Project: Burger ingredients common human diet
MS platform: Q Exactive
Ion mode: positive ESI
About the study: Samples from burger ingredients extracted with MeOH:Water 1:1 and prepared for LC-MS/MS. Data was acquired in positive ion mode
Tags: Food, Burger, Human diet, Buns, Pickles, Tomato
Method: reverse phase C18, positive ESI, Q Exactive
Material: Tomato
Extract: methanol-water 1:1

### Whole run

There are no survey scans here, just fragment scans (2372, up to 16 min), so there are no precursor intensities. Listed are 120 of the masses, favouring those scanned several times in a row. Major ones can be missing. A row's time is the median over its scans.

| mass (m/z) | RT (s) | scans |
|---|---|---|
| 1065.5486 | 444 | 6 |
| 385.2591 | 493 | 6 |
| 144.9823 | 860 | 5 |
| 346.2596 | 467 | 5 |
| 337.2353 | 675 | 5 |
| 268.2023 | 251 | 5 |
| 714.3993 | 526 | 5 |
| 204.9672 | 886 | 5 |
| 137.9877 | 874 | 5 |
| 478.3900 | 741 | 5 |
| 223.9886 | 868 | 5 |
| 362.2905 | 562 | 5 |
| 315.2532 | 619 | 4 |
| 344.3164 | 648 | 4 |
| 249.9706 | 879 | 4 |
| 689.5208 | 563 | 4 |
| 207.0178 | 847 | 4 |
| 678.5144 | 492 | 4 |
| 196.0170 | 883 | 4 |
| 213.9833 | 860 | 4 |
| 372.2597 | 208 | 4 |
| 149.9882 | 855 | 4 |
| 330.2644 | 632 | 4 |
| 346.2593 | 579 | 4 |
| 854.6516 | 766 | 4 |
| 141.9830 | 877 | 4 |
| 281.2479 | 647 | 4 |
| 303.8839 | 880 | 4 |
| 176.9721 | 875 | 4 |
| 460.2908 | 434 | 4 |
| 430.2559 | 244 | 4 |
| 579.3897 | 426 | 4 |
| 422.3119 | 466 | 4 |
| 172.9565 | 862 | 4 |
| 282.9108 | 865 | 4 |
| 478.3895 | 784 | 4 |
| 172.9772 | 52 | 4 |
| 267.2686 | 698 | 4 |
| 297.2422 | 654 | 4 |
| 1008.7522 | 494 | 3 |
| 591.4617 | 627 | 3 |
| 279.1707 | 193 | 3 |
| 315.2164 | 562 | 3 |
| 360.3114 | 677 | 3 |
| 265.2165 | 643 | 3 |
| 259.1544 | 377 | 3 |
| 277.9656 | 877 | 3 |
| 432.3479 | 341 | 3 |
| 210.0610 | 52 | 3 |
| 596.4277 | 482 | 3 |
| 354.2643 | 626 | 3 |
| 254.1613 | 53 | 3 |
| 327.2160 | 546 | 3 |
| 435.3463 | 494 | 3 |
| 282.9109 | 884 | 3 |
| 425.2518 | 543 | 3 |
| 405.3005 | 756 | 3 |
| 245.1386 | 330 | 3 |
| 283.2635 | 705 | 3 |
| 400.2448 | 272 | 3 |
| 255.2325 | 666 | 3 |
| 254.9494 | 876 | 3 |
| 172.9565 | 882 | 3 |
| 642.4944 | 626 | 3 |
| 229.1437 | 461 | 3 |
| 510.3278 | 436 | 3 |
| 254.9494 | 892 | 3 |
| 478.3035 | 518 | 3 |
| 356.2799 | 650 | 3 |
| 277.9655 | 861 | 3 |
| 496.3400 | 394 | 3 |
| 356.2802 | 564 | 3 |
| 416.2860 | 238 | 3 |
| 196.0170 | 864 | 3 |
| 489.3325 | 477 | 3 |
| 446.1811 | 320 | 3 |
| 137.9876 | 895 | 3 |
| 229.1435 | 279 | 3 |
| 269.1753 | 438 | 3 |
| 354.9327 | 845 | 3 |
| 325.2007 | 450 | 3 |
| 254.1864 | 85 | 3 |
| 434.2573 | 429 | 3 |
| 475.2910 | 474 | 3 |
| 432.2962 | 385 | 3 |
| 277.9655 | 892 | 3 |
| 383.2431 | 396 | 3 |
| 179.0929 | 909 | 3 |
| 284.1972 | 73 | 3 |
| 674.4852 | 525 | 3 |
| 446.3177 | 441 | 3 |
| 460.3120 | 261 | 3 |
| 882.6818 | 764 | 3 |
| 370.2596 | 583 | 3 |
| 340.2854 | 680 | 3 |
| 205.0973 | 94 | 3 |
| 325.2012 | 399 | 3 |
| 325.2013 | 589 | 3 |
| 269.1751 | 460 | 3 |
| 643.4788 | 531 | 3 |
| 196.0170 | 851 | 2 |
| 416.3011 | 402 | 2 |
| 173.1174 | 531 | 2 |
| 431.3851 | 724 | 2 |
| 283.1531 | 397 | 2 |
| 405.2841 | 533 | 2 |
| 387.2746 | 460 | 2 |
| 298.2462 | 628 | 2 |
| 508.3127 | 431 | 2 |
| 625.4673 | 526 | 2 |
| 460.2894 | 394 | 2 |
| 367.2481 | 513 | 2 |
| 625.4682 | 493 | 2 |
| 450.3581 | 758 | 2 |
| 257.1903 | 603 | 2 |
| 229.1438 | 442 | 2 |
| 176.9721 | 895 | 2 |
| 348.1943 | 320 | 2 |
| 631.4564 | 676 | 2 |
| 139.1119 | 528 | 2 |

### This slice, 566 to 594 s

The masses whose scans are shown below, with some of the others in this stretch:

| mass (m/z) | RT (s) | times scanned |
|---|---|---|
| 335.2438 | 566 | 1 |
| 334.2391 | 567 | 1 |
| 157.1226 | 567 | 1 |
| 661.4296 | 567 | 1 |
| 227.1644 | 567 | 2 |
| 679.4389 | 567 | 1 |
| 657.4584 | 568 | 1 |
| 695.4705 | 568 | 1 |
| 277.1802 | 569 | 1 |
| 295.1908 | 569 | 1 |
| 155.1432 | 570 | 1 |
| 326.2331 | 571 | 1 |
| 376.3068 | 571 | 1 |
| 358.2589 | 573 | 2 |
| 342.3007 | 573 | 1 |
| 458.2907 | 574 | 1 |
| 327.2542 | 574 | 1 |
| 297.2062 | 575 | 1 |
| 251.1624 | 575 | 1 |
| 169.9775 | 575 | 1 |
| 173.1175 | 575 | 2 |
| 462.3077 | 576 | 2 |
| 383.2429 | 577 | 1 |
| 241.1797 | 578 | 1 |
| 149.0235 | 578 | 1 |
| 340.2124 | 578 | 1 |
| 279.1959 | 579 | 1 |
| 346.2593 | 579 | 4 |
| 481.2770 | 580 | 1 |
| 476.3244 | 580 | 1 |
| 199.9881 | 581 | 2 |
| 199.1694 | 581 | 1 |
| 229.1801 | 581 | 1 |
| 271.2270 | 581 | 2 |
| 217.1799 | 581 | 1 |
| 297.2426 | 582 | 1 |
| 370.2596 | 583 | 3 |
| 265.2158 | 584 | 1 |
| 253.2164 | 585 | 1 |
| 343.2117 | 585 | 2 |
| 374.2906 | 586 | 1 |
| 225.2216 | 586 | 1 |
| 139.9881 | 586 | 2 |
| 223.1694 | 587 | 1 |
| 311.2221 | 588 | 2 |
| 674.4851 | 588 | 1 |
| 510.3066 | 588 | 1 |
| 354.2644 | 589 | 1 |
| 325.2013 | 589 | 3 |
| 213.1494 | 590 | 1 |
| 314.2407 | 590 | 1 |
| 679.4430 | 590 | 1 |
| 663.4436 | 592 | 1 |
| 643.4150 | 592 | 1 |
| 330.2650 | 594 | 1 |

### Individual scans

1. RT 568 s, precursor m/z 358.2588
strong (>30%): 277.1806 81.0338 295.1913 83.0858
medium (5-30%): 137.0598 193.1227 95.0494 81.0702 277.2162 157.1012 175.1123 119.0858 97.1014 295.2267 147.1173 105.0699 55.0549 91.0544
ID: The ion is C19H36NO5+. This scan alone may not settle the call. Estimated probability 0.91.

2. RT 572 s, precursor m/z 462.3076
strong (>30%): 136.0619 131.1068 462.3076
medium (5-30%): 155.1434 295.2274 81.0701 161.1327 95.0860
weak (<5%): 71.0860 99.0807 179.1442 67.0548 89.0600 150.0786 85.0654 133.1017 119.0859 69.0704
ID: By mass alone: 161.1327 C12H17+, 155.1434 C10H19O+, 136.0619 C5H6N5+, 131.1068 C7H15O2+, 81.0701 C6H9+. Commonly read as 136.0619 (protonated adenine), though other structures fit. Candidate ion formulas, none certain: C24H40N5O4+ 0.30. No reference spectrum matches.

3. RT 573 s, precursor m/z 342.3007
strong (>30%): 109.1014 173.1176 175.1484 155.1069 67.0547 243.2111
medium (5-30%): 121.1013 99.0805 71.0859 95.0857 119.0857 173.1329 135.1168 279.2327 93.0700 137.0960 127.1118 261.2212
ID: Tentative composition C20H40NO3+. Estimated probability 0.54.

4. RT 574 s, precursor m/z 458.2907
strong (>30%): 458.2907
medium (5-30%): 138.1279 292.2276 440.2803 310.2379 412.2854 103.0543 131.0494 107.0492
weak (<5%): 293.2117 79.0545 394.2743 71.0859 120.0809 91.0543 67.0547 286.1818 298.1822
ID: The ion is C27H40NO5+. Estimated probability 0.99.

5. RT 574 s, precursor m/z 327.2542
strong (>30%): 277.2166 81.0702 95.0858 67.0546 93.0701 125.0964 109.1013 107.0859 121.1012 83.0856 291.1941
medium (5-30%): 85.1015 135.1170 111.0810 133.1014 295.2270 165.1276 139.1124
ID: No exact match. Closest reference: FA 18:1;O methyl ester ([M+H-H2O]+ 295.2632), shifted by +31.9898 (+O2). That gives C19H35O4+. Treat the relationship as a lead only.

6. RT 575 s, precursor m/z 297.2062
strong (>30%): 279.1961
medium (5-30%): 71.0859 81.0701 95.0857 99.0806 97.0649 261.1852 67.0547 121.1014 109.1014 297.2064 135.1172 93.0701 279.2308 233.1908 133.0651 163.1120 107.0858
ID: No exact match. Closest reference: FA 18:3;O ([M+H]+ 295.2268), shifted by +1.9793 (+O -CH2). So [M+H]+ of C17H28O4. The scaffold is a hypothesis.

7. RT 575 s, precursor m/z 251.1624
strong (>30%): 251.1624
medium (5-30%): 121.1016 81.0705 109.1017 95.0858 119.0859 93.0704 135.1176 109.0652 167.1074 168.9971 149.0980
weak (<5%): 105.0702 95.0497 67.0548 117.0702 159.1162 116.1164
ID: C13H24NaO3+; most likely C13H24O3 as [M+Na]+. No structure assigned. This ion alone may not settle the call. Estimated probability 0.76.

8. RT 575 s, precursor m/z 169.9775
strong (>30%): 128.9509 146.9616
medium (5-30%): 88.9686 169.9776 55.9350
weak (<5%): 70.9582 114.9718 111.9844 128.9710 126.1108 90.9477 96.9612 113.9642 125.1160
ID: Likely inorganic or metal-containing ion. Estimated probability 0.80.

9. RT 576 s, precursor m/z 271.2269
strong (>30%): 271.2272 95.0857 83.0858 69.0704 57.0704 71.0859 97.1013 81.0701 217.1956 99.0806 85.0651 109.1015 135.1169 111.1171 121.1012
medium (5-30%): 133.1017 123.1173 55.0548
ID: The ion is C16H31O3+. Estimated probability 1.00. Class: Fatty Acyls.

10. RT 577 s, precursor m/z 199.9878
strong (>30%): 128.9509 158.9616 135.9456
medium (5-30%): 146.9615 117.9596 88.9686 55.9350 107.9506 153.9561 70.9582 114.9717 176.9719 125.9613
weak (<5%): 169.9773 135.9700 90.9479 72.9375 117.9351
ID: Likely inorganic or metal-containing ion. Estimated probability 0.80.

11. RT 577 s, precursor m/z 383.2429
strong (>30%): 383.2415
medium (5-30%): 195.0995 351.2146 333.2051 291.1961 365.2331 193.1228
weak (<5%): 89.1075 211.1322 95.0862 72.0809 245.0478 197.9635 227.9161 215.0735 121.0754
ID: Neutral losses: H2O to 365.2331. Tentative composition C19H36NaO6+. Estimated probability 0.64.

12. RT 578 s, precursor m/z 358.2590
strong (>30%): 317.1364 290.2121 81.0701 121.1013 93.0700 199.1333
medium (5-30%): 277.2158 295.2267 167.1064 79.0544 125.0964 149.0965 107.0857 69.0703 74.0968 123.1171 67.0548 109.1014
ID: C19H36NO5+; most likely C19H35NO5 as [M+H]+. No structure assigned. Estimated probability 0.90.

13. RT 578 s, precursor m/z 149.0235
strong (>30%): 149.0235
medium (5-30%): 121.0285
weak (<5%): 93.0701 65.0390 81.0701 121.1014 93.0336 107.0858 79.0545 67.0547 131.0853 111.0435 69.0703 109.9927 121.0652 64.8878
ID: The ion is C8H5O3+. Estimated probability 1.00.

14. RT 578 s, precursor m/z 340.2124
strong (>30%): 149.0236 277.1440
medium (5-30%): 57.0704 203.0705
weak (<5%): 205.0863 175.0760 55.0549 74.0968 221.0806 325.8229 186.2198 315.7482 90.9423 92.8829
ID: C18H30NO5+; most likely C18H26O5 as [M+NH4]+. No structure assigned. Estimated probability 0.97. Class: Benzene and substituted derivatives.

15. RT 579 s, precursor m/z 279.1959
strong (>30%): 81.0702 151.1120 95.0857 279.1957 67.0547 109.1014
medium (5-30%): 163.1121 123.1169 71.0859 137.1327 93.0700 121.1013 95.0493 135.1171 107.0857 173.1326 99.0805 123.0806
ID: Comes out with scan 6, and the two masses fit one molecule, C17H28O4, as [M+H]+ there and [M+H-H2O]+ here. That would make the ion C17H27O3+.

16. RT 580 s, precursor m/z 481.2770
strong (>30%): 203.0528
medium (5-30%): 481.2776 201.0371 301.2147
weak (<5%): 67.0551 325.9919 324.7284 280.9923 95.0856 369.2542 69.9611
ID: C24H42NaO8+; most likely C24H42O8 as [M+Na]+. No structure assigned. Estimated probability 0.94.

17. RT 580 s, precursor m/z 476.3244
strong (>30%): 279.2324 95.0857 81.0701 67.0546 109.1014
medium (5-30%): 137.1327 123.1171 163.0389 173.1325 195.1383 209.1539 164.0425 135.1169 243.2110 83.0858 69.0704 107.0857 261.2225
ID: C24H46NO8+; most likely C24H42O8 as [M+NH4]+. No structure assigned. Estimated probability 0.92.

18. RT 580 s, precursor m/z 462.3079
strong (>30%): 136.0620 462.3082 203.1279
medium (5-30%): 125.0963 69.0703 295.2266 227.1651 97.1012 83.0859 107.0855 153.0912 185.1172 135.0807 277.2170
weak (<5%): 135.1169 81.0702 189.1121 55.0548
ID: Tentative composition C24H40N5O4+. Estimated probability 0.52.

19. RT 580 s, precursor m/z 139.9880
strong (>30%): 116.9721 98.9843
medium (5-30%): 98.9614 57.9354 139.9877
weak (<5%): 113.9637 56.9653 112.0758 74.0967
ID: Likely inorganic or metal-containing ion. Estimated probability 0.80.

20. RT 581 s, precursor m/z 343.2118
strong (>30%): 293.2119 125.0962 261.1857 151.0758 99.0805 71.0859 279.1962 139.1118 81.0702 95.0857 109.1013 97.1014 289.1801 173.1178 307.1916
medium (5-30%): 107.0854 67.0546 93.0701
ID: Neutral losses: 2 H2O to 307.1916, 3 H2O to 289.1801, CH2O2 + H2O to 279.1962. The ion is C18H31O6+. Estimated probability 0.98.

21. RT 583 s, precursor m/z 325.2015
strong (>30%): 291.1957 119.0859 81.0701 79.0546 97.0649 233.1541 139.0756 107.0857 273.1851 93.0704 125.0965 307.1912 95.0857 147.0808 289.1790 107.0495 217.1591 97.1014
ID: Neutral losses: H2O to 307.1912. The ion is C18H29O5+. Estimated probability 0.99.

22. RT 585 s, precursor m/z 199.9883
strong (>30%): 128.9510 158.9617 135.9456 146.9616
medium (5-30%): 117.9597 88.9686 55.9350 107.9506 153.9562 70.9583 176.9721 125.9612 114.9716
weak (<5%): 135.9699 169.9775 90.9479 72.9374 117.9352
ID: Likely inorganic or metal-containing ion. Estimated probability 0.80.

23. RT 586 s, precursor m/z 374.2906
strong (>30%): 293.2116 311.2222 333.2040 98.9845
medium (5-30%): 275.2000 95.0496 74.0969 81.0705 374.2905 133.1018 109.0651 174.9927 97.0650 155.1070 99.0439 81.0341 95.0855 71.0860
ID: Tentative composition C20H40NO5+. The call may need more than this one scan. Estimated probability 0.60.

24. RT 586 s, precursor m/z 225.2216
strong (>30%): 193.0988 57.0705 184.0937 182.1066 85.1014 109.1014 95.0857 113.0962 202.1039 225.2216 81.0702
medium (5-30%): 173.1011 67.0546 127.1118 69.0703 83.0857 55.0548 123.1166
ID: C15H29O+; most likely C15H28O as [M+H]+. No structure assigned. Estimated probability 0.76.

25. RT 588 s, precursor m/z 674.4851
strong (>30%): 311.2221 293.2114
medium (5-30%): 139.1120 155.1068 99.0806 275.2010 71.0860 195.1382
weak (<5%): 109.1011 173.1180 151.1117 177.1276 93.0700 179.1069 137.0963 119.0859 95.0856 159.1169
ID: Tentative composition C36H68NO10+. Estimated probability 0.50.

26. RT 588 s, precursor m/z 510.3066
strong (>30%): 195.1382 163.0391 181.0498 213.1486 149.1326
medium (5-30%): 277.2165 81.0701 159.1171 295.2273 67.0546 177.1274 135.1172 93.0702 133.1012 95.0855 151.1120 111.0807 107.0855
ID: C27H44NO8+; most likely C27H40O8 as [M+NH4]+. No structure assigned. Estimated probability 0.96.

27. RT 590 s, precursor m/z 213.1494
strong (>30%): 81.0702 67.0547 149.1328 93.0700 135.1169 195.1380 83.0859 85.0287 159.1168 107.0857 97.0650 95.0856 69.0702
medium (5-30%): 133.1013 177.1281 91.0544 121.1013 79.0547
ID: The ion is C12H21O3+. Estimated probability 1.00.

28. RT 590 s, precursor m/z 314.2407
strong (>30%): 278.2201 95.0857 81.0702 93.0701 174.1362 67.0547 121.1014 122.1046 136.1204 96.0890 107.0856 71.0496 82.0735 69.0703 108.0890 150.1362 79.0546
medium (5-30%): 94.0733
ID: Neutral losses: 2 H2O to 278.2201. Tentative composition C18H33O4+. The selected precursor is its M+1 isotope peak.

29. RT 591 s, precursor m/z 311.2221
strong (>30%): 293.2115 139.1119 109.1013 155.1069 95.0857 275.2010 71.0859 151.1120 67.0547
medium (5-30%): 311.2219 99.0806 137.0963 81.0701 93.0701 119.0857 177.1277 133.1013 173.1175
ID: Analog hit: 8-hydroxy-8-(3-octyloxiran-2-yl)octanoic acid | CCCCCCCCC1OC1C(O)CCCCCCC(=O)O | [M+H-H2O]+ | delta +13.9793 | +O -H2. Ion formula C18H31O4+. Treat the relationship as a lead only.

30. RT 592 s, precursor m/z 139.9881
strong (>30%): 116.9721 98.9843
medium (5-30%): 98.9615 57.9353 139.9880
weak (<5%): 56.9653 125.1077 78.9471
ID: Likely inorganic or metal-containing ion. Estimated probability 0.80.

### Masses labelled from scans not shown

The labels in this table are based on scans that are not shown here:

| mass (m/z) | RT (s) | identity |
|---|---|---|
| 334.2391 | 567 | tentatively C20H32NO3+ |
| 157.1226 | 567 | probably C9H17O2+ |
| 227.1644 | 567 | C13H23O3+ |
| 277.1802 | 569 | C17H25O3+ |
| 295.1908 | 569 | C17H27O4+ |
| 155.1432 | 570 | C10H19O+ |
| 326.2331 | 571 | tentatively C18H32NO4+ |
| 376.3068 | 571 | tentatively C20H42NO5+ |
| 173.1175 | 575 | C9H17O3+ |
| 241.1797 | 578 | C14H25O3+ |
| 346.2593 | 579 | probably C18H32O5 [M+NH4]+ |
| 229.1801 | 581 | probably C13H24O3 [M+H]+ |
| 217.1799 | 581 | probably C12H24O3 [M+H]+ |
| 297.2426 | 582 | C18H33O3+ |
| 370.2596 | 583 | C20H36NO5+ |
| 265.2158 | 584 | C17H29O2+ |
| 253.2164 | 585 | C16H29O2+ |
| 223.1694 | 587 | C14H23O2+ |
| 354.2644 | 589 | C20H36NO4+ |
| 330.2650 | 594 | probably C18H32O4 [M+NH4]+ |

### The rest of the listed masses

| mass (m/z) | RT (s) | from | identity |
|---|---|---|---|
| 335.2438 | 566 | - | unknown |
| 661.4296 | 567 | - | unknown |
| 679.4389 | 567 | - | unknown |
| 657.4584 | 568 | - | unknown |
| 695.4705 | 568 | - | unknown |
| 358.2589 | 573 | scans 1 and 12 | probably C19H35NO5 [M+H]+ |
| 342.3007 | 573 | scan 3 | tentatively C20H40NO3+ |
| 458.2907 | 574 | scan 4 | C27H40NO5+ |
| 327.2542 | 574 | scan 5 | C19H35O4+ |
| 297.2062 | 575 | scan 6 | probably C17H28O4 [M+H]+ |
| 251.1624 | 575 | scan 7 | probably C13H24O3 [M+Na]+ |
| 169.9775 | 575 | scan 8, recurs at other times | probably an inorganic or metal-containing ion (perhaps background, or a peak's tail) |
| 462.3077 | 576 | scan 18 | tentatively C24H40N5O4+ |
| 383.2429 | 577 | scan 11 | tentatively C19H36NaO6+ |
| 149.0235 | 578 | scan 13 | C8H5O3+ |
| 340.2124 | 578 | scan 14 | probably C18H26O5 [M+NH4]+ |
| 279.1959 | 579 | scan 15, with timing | probably [M+H-H2O]+ of the molecule that gives 297.2062 (C17H28O4) |
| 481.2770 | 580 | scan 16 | probably C24H42O8 [M+Na]+ |
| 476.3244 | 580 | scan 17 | probably C24H42O8 [M+NH4]+ |
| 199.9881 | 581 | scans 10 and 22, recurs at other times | probably an inorganic or metal-containing ion (perhaps background, or a peak's tail) |
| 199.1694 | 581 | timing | probably [M+H-H2O]+ of the molecule that gives 217.1799 (C12H24O3) |
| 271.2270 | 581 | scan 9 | C16H31O3+ |
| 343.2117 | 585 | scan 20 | C18H31O6+ |
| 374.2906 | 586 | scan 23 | tentatively C20H40NO5+ |
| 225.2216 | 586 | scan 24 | probably C15H28O [M+H]+ |
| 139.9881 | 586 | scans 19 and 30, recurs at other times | probably an inorganic or metal-containing ion (perhaps background, or a peak's tail) |
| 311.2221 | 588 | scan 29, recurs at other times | C18H31O4+ (perhaps background, or a peak's tail) |
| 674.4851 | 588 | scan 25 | tentatively C36H68NO10+ |
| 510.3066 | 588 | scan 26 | probably C27H40O8 [M+NH4]+ |
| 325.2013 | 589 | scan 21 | C18H29O5+ |
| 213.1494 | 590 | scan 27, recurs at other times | C12H21O3+ (perhaps background, or a peak's tail) |
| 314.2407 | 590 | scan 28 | perhaps an isotope peak of C18H33O4+ |
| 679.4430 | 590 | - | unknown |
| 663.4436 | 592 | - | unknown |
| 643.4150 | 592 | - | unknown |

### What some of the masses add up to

- At 575 s, 2 masses probably come from one molecule, C17H28O4: 297.2062 [M+H]+ and 279.1959 [M+H-H2O]+.
- At 581 s, 2 masses probably come from one molecule, C12H24O3: 217.1799 [M+H]+ and 199.1694 [M+H-H2O]+.